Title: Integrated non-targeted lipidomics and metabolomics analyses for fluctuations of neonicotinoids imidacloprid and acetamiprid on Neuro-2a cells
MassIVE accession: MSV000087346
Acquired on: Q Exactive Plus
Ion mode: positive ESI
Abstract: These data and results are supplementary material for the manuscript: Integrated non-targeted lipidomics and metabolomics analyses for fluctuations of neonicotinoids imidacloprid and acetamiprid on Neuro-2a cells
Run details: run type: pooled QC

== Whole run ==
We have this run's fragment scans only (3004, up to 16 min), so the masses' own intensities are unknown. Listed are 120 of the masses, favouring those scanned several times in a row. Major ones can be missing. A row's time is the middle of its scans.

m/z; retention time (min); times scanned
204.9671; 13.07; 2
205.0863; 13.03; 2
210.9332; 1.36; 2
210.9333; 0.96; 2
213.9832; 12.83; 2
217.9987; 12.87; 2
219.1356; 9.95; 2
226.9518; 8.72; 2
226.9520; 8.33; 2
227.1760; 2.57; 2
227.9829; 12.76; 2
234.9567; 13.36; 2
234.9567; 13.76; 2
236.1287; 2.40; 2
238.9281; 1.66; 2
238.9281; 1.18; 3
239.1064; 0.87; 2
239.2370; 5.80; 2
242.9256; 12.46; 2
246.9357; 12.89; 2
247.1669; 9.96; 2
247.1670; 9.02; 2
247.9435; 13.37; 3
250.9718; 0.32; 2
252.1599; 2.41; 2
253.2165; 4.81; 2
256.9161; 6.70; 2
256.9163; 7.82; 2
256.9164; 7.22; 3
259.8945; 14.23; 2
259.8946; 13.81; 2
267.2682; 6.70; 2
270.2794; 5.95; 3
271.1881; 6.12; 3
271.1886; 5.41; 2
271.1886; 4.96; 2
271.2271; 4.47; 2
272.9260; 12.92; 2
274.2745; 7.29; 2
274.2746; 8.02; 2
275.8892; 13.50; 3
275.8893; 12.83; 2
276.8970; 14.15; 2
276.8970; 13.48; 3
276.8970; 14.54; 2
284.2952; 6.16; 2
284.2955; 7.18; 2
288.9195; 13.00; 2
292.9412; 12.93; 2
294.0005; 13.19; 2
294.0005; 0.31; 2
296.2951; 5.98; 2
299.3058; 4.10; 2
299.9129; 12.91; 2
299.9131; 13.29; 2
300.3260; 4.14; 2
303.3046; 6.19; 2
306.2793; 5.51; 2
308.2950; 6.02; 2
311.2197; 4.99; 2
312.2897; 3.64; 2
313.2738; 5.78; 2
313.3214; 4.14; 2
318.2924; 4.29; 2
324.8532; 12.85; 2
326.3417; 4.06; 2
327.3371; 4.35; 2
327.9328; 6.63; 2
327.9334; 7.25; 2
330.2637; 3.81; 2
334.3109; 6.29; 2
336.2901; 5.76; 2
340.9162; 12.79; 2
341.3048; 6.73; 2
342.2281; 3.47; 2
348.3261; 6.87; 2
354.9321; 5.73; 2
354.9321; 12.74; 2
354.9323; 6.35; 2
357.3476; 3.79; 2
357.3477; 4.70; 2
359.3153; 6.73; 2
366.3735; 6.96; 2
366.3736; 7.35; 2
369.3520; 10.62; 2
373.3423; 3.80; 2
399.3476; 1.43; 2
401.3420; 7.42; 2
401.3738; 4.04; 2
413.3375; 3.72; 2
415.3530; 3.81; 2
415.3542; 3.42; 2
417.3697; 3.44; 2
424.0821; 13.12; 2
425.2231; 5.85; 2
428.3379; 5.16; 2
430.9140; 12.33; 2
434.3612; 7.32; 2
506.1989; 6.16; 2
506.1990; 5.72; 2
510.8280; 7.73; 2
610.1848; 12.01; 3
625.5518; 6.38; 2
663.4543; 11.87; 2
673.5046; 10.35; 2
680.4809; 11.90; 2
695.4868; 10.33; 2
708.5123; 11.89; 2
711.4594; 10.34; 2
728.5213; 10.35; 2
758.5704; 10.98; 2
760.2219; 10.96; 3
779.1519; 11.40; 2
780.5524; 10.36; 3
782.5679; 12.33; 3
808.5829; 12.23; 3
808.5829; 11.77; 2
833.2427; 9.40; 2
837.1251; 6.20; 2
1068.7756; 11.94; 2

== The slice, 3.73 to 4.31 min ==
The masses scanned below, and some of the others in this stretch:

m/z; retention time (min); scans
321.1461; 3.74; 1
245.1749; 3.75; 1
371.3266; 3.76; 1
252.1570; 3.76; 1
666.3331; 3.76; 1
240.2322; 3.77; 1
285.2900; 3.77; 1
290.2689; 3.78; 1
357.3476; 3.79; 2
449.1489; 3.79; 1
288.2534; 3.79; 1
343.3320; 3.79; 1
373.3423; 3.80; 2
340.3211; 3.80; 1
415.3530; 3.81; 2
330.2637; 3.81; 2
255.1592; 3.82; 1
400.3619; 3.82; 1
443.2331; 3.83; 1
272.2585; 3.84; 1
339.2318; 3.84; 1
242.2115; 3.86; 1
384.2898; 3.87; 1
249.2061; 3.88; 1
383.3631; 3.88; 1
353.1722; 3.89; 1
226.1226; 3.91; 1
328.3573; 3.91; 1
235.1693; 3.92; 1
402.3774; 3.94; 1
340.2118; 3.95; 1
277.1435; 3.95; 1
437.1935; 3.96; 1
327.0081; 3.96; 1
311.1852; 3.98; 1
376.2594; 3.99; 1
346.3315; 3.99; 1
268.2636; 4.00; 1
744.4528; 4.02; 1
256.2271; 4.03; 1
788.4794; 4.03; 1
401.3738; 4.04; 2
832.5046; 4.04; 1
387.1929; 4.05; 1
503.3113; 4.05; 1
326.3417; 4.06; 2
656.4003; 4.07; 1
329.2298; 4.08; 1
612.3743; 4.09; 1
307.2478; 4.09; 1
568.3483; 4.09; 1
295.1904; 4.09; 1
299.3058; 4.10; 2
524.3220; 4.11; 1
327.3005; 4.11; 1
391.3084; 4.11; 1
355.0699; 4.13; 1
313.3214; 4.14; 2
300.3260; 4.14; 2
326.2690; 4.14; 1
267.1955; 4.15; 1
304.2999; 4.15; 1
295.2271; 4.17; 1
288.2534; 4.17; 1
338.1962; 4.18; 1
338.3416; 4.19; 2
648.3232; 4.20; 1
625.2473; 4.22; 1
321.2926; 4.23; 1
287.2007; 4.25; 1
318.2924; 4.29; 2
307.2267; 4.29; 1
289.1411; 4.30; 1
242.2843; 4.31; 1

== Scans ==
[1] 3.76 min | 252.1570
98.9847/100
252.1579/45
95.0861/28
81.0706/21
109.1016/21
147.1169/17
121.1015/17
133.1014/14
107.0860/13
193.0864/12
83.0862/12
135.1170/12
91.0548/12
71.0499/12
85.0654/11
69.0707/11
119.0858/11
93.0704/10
Best structure, with high confidence: Icaridin, CCC(C)OC(=O)N1CCCCC1CCO (C12H23NO3, [M+Na]+). Another ion of the same compound would help confirm this.

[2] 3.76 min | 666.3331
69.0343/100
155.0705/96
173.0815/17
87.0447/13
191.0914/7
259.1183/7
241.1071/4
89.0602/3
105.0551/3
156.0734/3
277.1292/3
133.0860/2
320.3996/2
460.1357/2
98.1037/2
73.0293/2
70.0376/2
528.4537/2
Fragments: 173.0815 C8H13O4+, 155.0705 C8H11O3+, 87.0447 C4H7O2+, 69.0343 C4H5O+. Ion C30H52NO15+, likely [M+NH4]+ of C30H48O15; structure open. Class: Carboxylic acids and derivatives.
Candidates for C30H48O15 [M+NH4]+, with the chance of each: CCOC(=O)CC(C)OC(=O)CC(C)OC(=O)CC(C)OC(=O)CC(C)OC(=O)CC(C)OC(=O)CC(C)OC(=O)CC(C)O (in silico) (0.17); other (0.83)

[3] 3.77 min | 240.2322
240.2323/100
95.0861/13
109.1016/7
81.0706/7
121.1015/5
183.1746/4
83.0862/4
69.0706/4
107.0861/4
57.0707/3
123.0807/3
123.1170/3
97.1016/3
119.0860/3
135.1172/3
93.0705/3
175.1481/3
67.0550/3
Assigned ions: 121.1015 C9H13+, 109.1016 C8H13+, 95.0861 C7H11+, 81.0706 C6H9+. The ion is C15H30NO+.

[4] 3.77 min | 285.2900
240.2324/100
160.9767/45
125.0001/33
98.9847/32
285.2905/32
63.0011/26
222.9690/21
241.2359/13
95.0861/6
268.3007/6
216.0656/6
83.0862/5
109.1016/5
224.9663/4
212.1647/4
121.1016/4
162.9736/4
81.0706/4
Losses from the precursor: C2H7N to 240.2324. Best ion formula, uncertain: C17H37N2O+.

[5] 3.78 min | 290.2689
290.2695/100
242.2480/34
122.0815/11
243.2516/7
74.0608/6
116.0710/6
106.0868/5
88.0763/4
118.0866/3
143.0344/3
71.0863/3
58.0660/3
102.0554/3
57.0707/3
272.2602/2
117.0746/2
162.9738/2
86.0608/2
Fragment formulas: 242.2480 C15H32NO+, 122.0815 C4H12NO3+, 116.0710 C5H10NO2+, 106.0868 C4H12NO2+, 88.0763 C4H10NO+, 74.0608 C3H8NO+. The ion is C16H36NO3+.

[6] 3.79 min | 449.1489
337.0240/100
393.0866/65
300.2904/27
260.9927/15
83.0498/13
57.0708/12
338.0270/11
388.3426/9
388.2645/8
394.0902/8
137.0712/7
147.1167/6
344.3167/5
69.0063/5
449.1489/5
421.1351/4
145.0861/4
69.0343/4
Losses from the precursor: C4H8 to 393.0866. Fragments: 393.0866 C15H23O8P2+, 337.0240 C11H15O8P2+. Best ion formula, uncertain: C19H31O8P2+.
Candidates for C19H30O8P2 [M+H]+, with the chance of each: CC(C)(C)c1ccc(OP2(=O)OCC3(COP(=O)(O)OC3)CO2)c(C(C)(C)C)c1 (0.51); other (0.49)

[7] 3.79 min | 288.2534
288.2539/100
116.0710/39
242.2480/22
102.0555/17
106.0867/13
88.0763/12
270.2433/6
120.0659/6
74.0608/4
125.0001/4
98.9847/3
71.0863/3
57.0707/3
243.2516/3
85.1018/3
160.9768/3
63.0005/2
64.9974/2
Fragment formulas: 270.2433 C16H32NO2+, 242.2480 C15H32NO+, 116.0710 C5H10NO2+, 106.0867 C4H12NO2+, 102.0555 C4H8NO2+, 88.0763 C4H10NO+. Ion C16H34NO3+, likely [M+H]+ of C16H33NO3; structure open.

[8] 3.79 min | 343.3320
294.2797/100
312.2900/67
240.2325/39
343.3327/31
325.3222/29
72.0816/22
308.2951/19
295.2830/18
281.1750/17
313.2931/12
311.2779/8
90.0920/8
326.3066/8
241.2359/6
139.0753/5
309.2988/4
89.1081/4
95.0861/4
Fragments: 325.3222 C20H41N2O+, 312.2900 C19H38NO2+, 308.2951 C20H38NO+, 294.2797 C19H36NO+, 240.2325 C15H30NO+, 72.0816 C4H10N+. Ion C20H43N2O2+, likely [M+H]+ of C20H42N2O2; structure open.

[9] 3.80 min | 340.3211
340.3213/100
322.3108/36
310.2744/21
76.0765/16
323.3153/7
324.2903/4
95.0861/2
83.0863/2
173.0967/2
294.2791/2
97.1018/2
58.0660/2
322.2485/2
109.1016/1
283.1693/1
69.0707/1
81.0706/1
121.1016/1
Peaks explained: 324.2903 C20H38NO2+, 322.3108 C21H40NO+, 310.2744 C19H36NO2+, 95.0861 C7H11+, 83.0863 C6H11+, 76.0765 C3H10NO+. The ion is C21H42NO2+.

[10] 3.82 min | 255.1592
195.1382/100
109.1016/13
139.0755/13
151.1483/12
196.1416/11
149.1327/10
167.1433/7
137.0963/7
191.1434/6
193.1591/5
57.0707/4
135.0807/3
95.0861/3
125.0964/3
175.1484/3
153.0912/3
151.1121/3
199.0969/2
The ion is C14H23O4+.

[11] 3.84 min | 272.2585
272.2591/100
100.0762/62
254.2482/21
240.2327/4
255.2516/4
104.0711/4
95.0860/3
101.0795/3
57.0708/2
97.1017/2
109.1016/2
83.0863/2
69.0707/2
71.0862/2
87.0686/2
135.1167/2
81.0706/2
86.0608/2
Ion C16H34NO2+, likely [M+H]+ of C16H33NO2; structure open.
Candidates for C16H33NO2 [M+H]+, with the chance of each: 4-dodecyl-4-oxidomorpholin-4-ium, CCCCCCCCCCCC[N+]1([O-])CCOCC1 (0.23); other (0.77)

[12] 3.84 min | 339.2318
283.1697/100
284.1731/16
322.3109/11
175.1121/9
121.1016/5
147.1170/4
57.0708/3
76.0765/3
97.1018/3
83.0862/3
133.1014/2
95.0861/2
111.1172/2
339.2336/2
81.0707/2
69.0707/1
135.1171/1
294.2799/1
Assigned product ions: 283.1697 C19H23O2+, 175.1121 C12H15O+, 147.1170 C11H15+, 121.1016 C9H13+. The ion is C23H31O2+.

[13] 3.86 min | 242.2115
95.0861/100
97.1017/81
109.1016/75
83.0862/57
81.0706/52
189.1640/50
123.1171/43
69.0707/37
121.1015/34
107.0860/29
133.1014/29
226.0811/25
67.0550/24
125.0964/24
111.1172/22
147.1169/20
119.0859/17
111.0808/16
Fragments: 97.1017 C7H13+, 95.0861 C7H11+. The ion is C14H28NO2+.

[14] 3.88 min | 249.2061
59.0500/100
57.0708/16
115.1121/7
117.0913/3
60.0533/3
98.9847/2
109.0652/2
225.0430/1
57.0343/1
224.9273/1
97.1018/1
Assigned product ions: 115.1121 C7H15O+, 59.0500 C3H7O+, 57.0708 C4H9+. Ion C13H29O4+, likely [M+H]+ of C13H28O4; structure open.
Candidates for C13H28O4 [M+H]+, with the chance of each: Tri(propylene glycol) butyl ether, CCCCOCC(C)OCC(C)OCC(C)O (0.11); 2-[2-(2-butoxypropoxy)propoxy]propan-1-ol, CCCCOC(C)COC(C)COC(C)CO (0.04); 3-[3-(3-butoxypropoxy)propoxy]propan-1-ol, CCCCOCCCOCCCOCCCO (0.03); other (0.82)

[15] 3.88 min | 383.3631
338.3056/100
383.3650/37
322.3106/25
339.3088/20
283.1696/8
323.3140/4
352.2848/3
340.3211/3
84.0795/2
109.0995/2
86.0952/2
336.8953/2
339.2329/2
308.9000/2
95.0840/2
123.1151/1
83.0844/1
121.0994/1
The ion is C23H47N2O2+. Another ion of the same compound would help confirm this.

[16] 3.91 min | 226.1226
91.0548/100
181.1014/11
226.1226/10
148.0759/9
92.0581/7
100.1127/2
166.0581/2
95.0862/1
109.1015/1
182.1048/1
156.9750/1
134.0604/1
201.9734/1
Peaks explained: 181.1014 C14H13+, 148.0759 C9H10NO+, 91.0548 C7H7+. The ion is C15H16NO+.

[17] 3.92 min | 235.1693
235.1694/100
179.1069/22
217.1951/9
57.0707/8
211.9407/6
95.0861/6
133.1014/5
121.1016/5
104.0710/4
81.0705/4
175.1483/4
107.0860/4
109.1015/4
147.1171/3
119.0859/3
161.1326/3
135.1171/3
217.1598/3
The ion is C15H23O2+.

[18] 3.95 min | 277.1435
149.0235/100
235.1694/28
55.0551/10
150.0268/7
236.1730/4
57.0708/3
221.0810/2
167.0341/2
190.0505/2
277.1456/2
Fragment formulas: 149.0235 C8H5O3+, 55.0551 C4H7+. The ion is C16H21O4+. Class: Benzene and substituted derivatives.
Candidates for C16H20O4 [M+H]+, with the chance of each: Phthalic acid, isobutyl 2-methylallyl ester, C=C(C)COC(=O)c1ccccc1C(=O)OCC(C)C (0.09); C=C(C)COC(=O)c1ccccc1C(=O)OCCCC (in silico) (0.04); other (0.87)

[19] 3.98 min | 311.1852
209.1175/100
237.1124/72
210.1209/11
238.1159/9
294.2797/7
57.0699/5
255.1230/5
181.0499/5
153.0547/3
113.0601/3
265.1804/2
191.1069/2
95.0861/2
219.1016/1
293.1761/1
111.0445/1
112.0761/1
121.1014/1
Assigned product ions: 237.1124 C13H17O4+, 209.1175 C12H17O3+, 57.0699 C4H9+. Best ion formula, uncertain: C17H27O5+.

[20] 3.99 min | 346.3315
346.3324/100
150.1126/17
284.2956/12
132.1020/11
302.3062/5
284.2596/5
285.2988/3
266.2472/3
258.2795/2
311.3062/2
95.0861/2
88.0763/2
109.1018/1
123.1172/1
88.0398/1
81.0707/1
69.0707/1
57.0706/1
Fragments: 302.3062 C18H40NO2+, 284.2956 C18H38NO+, 150.1126 C6H16NO3+, 132.1020 C6H14NO2+. The ion is C20H44NO3+.
Candidates, with the chance of each: tris(2-hydroxyethyl)-tetradecylazanium, CCCCCCCCCCCCCC[N+](CCO)(CCO)CCO as [M]+ (0.48); 2-[2-(2-hydroxyethoxy)ethyl-tetradecylamino]ethanol, CCCCCCCCCCCCCCN(CCO)CCOCCO as [M+H]+ (0.10); other (0.42)

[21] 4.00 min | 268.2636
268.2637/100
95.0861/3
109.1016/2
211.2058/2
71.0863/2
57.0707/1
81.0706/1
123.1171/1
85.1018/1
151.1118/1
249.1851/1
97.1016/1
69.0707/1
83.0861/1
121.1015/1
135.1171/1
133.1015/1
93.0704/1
Peaks explained: 211.2058 C14H27O+, 109.1016 C8H13+, 95.0861 C7H11+, 81.0706 C6H9+, 71.0863 C5H11+, 57.0707 C4H9+. The ion is C17H34NO+.

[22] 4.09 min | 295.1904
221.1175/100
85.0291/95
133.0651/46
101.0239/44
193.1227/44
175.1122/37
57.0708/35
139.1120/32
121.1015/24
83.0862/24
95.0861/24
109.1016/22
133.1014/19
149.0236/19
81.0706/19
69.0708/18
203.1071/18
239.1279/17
Fragments: 221.1175 C13H17O3+, 133.0651 C9H9O+, 101.0239 C4H5O3+, 85.0291 C4H5O2+. The ion is C17H27O4+.

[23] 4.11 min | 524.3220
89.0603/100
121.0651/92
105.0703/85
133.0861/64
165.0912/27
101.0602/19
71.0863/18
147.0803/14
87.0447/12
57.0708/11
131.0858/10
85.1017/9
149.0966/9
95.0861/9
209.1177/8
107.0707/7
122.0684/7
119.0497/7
Fragments: 165.0912 C10H13O2+, 147.0803 C10H11O+, 121.0651 C8H9O+, 105.0703 C8H9+, 101.0602 C5H9O2+, 71.0863 C5H11+. Best ion formula, uncertain: C28H46NO8+.

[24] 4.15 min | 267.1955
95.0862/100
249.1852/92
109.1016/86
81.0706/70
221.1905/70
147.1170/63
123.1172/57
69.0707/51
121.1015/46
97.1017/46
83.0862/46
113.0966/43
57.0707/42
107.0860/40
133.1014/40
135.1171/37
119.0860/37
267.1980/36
The ion is C16H27O3+.

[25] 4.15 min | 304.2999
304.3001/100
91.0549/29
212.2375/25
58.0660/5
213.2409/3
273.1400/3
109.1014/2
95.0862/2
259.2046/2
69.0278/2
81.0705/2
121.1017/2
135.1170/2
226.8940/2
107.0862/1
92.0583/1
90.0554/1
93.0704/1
Peaks explained: 212.2375 C14H30N+, 109.1014 C8H13+, 95.0862 C7H11+, 91.0549 C7H7+, 81.0705 C6H9+, 58.0660 C3H8N+. [M]+ of C21H38N: Benzododecinium, CCCCCCCCCCCC[N+](C)(C)Cc1ccccc1, or an isomer much like it.

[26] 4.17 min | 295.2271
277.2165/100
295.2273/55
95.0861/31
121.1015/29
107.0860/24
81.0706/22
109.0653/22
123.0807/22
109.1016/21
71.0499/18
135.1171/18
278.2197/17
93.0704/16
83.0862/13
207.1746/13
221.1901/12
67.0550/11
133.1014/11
Assigned product ions: 277.2165 C18H29O2+, 121.1015 C9H13+, 95.0861 C7H11+. The ion is C18H31O3+.

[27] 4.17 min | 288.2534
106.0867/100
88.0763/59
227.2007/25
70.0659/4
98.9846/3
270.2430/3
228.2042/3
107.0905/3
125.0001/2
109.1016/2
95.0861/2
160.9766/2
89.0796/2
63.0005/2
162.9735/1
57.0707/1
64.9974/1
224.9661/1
Assigned ions: 227.2007 C14H27O2+, 106.0867 C4H12NO2+, 88.0763 C4H10NO+, 70.0659 C4H8N+. Level 2: Lauryl diethanolamide | C16H33NO3 | [M+H]+ | N(CCO)(CCO)C(=O)CCCCCCCCCCC Chain, branch and double-bond positions are not determined.

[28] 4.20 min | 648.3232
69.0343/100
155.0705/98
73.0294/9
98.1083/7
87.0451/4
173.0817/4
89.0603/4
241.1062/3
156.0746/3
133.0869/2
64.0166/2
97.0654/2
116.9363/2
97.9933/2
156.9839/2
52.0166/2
By mass alone: 73.0294 C3H5O2+, 69.0343 C4H5O+.

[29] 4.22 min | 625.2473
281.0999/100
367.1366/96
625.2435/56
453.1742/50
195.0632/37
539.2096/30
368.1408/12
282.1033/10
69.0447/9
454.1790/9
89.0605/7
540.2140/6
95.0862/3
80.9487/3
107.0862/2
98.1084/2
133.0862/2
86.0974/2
By mass alone: 89.0605 C4H9O2+, 69.0447 C3H5N2+. Tentative formulas, best first: C26H37N6O12+ 0.09.

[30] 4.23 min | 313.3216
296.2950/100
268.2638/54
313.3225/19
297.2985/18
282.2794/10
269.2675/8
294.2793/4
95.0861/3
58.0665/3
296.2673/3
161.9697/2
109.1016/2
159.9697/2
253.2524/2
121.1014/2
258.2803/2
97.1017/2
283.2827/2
Fragments: 296.2950 C19H38NO+, 268.2638 C17H34NO+. The ion is C19H41N2O+.

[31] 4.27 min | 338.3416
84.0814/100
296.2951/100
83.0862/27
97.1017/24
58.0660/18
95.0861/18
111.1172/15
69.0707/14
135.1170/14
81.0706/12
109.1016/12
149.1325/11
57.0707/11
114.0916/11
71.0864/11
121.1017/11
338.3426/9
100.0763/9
Peaks explained: 296.2951 C19H38NO+, 97.1017 C7H13+, 84.0814 C5H10N+, 83.0862 C6H11+. The ion is C22H44NO+.

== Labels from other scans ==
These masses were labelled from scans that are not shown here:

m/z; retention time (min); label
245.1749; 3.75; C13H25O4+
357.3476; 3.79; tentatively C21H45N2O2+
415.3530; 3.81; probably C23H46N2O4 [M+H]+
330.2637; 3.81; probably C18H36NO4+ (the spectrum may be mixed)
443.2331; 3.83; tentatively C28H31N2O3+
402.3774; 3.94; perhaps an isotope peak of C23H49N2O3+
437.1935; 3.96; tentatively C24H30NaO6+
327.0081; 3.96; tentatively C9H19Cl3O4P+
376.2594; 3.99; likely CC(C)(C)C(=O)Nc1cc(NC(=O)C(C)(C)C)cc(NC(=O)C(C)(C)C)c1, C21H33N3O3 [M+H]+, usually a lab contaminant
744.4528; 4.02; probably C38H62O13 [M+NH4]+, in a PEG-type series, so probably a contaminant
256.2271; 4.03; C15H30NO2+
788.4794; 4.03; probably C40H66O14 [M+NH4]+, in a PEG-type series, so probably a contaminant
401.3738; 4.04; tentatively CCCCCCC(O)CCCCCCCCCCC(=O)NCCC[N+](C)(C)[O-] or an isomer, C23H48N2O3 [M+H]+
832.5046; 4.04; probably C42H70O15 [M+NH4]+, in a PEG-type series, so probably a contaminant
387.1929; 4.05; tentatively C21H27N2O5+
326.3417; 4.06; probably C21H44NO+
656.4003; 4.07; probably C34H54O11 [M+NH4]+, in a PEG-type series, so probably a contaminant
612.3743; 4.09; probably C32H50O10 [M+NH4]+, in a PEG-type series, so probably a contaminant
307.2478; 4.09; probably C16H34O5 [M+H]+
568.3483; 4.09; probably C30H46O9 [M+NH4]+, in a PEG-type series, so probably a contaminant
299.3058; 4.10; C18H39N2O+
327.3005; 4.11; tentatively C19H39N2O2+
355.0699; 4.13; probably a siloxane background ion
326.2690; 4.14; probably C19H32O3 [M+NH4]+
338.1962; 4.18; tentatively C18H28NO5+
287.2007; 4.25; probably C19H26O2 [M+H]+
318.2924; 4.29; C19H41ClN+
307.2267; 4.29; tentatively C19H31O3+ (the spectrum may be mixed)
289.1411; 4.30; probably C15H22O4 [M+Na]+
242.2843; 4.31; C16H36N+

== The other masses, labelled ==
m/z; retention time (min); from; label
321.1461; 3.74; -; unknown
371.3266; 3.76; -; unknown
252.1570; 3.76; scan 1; likely Icaridin, C12H23NO3 [M+Na]+
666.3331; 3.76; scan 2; probably C30H48O15 [M+NH4]+
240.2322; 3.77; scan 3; C15H30NO+
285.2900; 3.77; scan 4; tentatively C17H37N2O+
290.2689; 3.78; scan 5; C16H36NO3+
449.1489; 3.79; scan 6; tentatively C19H31O8P2+
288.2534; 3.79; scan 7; probably C16H33NO3 [M+H]+
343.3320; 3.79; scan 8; probably C20H42N2O2 [M+H]+
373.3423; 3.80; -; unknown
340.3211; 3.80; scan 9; C21H42NO2+
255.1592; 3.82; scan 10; C14H23O4+
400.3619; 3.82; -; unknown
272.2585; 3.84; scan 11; probably C16H33NO2 [M+H]+
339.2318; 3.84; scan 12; C23H31O2+
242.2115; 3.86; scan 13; C14H28NO2+
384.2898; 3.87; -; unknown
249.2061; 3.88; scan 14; probably C13H28O4 [M+H]+
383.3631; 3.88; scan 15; probably C23H47N2O2+
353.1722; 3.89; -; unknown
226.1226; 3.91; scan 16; C15H16NO+
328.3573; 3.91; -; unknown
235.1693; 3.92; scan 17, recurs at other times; C15H23O2+ (perhaps background, or a peak's tail)
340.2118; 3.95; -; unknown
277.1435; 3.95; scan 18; C16H21O4+
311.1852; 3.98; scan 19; tentatively C17H27O5+
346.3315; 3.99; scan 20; C20H44NO3+
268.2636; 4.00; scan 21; C17H34NO+
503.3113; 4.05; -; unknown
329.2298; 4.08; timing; probably [M+Na]+ of the molecule that gives 307.2478 (C16H34O5)
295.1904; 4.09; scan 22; C17H27O4+
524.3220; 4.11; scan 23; tentatively C28H46NO8+, in a PEG-type series, so probably a contaminant
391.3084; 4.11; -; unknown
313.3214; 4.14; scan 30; C19H41N2O+
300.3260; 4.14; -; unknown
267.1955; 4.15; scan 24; C16H27O3+
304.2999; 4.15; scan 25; Benzododecinium or an isomer, C21H38N [M]+, usually a lab contaminant
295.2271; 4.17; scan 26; C18H31O3+
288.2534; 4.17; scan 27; putatively Lauryl diethanolamide or an isomer, C16H33NO3 [M+H]+, usually a lab contaminant
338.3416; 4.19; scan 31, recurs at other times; C22H44NO+ (perhaps background, or a peak's tail)
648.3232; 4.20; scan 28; unknown
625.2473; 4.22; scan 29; unknown
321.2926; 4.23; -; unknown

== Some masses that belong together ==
- At 4.09 min, 2 masses probably come from one molecule, C16H34O5: 307.2478 [M+H]+ and 329.2298 [M+Na]+.